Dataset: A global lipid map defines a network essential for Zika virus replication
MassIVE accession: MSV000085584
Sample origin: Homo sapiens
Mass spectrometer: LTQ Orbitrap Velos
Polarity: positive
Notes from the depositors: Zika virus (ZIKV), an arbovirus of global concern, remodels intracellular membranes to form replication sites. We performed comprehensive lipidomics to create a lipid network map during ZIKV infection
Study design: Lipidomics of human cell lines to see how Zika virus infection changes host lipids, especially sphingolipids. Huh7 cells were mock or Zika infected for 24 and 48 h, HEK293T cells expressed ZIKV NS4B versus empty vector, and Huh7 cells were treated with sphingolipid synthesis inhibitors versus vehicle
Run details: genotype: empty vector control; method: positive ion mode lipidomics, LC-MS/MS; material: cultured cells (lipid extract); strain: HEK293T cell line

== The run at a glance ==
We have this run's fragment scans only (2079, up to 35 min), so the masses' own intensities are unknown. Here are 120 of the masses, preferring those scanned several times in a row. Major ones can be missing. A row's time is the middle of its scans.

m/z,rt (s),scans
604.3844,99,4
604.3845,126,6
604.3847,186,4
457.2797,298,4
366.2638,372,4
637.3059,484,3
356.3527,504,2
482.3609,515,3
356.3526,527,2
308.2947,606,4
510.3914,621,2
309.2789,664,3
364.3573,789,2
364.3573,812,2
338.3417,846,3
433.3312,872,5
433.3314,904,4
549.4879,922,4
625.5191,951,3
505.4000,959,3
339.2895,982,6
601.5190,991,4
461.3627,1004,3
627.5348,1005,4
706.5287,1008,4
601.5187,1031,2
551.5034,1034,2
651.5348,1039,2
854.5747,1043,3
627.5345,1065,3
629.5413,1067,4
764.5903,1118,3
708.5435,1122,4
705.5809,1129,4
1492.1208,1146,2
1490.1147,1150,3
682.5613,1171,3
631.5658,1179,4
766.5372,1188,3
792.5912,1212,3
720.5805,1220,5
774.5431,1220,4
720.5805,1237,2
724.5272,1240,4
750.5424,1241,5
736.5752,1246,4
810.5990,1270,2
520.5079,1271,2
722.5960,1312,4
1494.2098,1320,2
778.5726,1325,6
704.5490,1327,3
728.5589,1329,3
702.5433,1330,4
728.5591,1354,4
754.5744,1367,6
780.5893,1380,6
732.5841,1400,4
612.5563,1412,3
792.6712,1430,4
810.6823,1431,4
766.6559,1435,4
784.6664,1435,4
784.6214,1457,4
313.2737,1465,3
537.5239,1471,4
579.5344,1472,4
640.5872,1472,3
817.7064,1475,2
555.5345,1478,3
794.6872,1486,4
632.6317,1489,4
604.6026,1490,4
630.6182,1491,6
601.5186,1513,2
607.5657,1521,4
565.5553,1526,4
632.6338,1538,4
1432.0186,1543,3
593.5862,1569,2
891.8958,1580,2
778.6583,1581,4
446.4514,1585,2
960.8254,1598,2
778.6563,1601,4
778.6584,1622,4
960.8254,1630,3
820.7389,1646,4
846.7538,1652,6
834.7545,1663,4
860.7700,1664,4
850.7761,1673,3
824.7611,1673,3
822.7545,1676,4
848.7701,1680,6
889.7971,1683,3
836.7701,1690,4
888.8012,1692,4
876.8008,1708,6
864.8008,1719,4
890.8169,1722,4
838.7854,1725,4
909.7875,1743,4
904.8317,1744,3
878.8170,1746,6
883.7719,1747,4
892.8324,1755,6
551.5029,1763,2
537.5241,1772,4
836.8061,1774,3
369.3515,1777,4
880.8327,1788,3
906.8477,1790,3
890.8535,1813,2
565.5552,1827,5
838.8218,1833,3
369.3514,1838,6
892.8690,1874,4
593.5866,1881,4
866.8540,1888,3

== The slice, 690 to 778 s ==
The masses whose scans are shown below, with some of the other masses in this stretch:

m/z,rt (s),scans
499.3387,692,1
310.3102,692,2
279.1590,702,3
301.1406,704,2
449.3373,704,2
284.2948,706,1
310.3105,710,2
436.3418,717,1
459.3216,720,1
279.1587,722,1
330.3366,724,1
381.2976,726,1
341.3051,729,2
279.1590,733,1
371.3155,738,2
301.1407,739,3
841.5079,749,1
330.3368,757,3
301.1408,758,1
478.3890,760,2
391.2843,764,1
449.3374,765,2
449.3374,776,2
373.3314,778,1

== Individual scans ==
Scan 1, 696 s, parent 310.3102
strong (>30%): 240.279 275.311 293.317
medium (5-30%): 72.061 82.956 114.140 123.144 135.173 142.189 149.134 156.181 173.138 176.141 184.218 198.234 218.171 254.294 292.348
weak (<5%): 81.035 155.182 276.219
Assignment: Tentative composition C20H40NO+. Some main peaks are unassigned, so the spectrum may be mixed.

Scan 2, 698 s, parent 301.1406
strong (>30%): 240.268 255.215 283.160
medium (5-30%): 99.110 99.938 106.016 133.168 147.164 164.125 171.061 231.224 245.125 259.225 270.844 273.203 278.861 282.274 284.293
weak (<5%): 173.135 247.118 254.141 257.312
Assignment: Composition C16H22NaO4+; not identified further. This scan alone may not settle the call. Some main peaks are unassigned, so the spectrum may be mixed.

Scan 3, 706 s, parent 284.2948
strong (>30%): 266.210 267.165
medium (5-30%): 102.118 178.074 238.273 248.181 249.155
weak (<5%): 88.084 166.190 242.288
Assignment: Tentative composition C18H38NO+. Some main peaks are unassigned, so the spectrum may be mixed.

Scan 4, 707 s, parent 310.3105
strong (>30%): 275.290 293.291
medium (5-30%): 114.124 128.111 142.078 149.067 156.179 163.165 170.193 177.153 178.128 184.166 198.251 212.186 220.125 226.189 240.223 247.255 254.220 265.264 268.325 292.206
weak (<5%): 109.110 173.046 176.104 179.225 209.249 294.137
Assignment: Tentative composition C20H40NO+. This scan alone may not settle the call. Some main peaks are unassigned, so the spectrum may be mixed.

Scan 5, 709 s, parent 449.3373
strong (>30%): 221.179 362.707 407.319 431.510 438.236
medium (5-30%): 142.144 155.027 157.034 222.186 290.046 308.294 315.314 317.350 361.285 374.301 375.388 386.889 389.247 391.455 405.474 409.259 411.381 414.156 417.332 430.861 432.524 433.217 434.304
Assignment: Tentative composition C26H45N2O4+. This scan alone may not settle the call. Some main peaks are unassigned, so the spectrum may be mixed.

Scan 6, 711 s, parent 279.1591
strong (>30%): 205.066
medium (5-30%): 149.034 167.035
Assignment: Composition C16H23O4+; not identified further. This scan alone may not settle the call. Some main peaks are unassigned, so the spectrum may be mixed.

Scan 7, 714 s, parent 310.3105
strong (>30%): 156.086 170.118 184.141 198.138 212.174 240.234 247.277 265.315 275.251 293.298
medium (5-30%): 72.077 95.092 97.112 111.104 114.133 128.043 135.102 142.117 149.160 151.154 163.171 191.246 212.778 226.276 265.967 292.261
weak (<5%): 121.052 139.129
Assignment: Tentative composition C20H40NO+. Some main peaks are unassigned, so the spectrum may be mixed.

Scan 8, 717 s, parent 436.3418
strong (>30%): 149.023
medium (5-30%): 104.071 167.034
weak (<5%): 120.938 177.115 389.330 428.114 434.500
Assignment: Tentative composition C26H46NO4+. Class: Benzene and substituted derivatives.
Structure candidates for C26H42O4 [M+NH4]+, most likely first:
24% 2-octadecoxycarbonylbenzoic acid, CCCCCCCCCCCCCCCCCCOC(=O)c1ccccc1C(=O)O
7% Dinonyl phthalate, CCCCCCCCCOC(=O)c1ccccc1C(=O)OCCCCCCCCC
3% 2-(2-methylheptadecan-4-yloxycarbonyl)benzoic acid, CCCCCCCCCCCCCC(CC(C)C)OC(=O)c1ccccc1C(=O)O
66% other
Fragment ions:
149.023 = C8H5O3+
167.034 = C8H7O4+

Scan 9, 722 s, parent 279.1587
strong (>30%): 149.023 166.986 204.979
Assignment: Tentative composition C16H23O4+. Some main peaks are unassigned, so the spectrum may be mixed.

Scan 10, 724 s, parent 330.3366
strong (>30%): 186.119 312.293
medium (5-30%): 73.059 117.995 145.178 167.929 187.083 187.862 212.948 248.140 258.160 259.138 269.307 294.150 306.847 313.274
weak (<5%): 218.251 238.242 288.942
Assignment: Tentative composition C20H44NO2+. Some main peaks are unassigned, so the spectrum may be mixed.

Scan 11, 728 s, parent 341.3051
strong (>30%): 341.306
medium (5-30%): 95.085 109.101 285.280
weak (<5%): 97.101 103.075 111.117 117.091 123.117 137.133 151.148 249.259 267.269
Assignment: Composition C21H41O3+; not identified further. Class: Glycerolipids.
Fragment ions:
95.085 = C7H11+
97.101 = C7H13+
103.075 = C5H11O2+
109.101 = C8H13+
111.117 = C8H15+
117.091 = C6H13O2+
123.117 = C9H15+
137.133 = C10H17+
151.148 = C11H19+ (loss of C10H22O3)
249.259 = C18H33+ (loss of C3H8O3)
267.269 = C18H35O+ (loss of C3H6O2)
285.280 = C18H37O2+ (loss of C3H4O)
341.306 = precursor

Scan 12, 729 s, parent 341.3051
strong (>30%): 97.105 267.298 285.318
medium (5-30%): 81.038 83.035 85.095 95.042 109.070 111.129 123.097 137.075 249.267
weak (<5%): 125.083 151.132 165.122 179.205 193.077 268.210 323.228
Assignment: Composition C21H41O3+; not identified further. This scan alone may not settle the call. Some main peaks are unassigned, so the spectrum may be mixed.

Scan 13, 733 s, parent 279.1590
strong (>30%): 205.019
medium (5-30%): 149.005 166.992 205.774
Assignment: Tentative composition C16H23O4+. Some main peaks are unassigned, so the spectrum may be mixed.

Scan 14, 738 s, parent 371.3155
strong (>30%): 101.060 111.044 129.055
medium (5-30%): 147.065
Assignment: Likely Di(2-ethylhexyl) adipate, CCCCC(CC)COC(=O)CCCCC(=O)OCC(CC)CCCC (C22H42O4, [M+H]+). Class: Fatty Acyls.
Structure candidates for C22H42O4 [M+H]+, most likely first:
76% Di(2-ethylhexyl) adipate, CCCCC(CC)COC(=O)CCCCC(=O)OCC(CC)CCCC
7% Dioctyl adipate, CCCCCCCCOC(=O)CCCCC(=O)OCCCCCCCC
17% other
Fragment ions:
101.060 = C5H9O2+
111.044 = C6H7O2+
129.055 = C6H9O3+
147.065 = C6H11O4+

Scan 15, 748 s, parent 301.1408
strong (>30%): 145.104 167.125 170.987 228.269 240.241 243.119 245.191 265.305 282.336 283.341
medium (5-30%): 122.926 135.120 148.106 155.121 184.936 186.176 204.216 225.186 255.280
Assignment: Tentative composition C16H22NaO4+. This scan alone may not settle the call. Some main peaks are unassigned, so the spectrum may be mixed.

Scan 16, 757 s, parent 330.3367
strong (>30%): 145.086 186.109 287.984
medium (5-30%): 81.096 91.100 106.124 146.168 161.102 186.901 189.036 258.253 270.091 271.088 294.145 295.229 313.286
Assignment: Tentative composition C20H44NO2+.

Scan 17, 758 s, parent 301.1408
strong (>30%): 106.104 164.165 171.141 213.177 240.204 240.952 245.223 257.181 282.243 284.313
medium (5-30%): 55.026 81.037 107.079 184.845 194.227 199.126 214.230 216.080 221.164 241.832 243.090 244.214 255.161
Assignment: Tentative composition C16H22NaO4+. This scan alone may not settle the call. Some main peaks are unassigned, so the spectrum may be mixed.

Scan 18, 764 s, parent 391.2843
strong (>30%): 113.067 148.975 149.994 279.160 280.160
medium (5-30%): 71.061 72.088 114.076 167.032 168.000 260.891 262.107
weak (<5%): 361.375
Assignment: Tentative composition C24H39O4+. Some main peaks are unassigned, so the spectrum may be mixed.

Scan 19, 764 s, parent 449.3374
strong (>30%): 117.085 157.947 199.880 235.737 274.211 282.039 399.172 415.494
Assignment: Tentative composition C26H45N2O4+. This scan alone may not settle the call.

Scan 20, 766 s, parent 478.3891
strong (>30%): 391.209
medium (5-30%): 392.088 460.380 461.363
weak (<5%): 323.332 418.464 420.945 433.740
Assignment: Tentative composition C29H52NO4+. Some main peaks are unassigned, so the spectrum may be mixed.

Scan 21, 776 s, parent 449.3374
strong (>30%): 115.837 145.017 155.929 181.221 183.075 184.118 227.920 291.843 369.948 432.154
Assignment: Tentative composition C26H45N2O4+. This scan alone may not settle the call.

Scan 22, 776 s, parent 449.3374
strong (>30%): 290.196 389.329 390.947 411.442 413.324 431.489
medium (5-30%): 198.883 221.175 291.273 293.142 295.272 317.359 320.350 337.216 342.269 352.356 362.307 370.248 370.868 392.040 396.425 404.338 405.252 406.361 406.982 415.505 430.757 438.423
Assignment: Tentative composition C26H45N2O4+. This scan alone may not settle the call. Some main peaks are unassigned, so the spectrum may be mixed.

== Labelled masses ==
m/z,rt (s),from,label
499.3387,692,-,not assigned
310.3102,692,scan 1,tentatively C20H40NO+ (the spectrum may be mixed)
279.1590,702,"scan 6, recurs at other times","probably C16H23O4+ (the spectrum may be mixed) (perhaps background, or a peak's tail)"
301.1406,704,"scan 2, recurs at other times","probably C16H22NaO4+ (the spectrum may be mixed) (perhaps background, or a peak's tail)"
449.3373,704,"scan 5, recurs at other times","tentatively C26H45N2O4+ (the spectrum may be mixed) (perhaps background, or a peak's tail)"
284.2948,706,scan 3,tentatively C18H38NO+ (the spectrum may be mixed)
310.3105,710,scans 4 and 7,tentatively C20H40NO+ (the spectrum may be mixed)
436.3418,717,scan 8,tentatively C26H46NO4+
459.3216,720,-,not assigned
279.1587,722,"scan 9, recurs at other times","tentatively C16H23O4+ (the spectrum may be mixed) (perhaps background, or a peak's tail)"
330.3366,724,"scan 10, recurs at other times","tentatively C20H44NO2+ (the spectrum may be mixed) (perhaps background, or a peak's tail)"
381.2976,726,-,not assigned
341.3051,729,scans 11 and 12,C21H41O3+
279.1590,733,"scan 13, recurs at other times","tentatively C16H23O4+ (the spectrum may be mixed) (perhaps background, or a peak's tail)"
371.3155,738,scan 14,"likely Di(2-ethylhexyl) adipate, C22H42O4 [M+H]+, usually a lab contaminant"
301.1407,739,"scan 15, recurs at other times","tentatively C16H22NaO4+ (the spectrum may be mixed) (perhaps background, or a peak's tail)"
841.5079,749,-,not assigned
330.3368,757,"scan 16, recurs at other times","tentatively C20H44NO2+ (perhaps background, or a peak's tail)"
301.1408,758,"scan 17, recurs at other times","tentatively C16H22NaO4+ (the spectrum may be mixed) (perhaps background, or a peak's tail)"
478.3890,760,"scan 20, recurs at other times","tentatively C29H52NO4+ (the spectrum may be mixed) (perhaps background, or a peak's tail)"
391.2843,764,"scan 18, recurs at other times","tentatively C24H39O4+ (the spectrum may be mixed) (perhaps background, or a peak's tail)"
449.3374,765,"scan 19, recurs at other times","tentatively C26H45N2O4+ (perhaps background, or a peak's tail)"
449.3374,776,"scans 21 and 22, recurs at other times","tentatively C26H45N2O4+ (perhaps background, or a peak's tail)"
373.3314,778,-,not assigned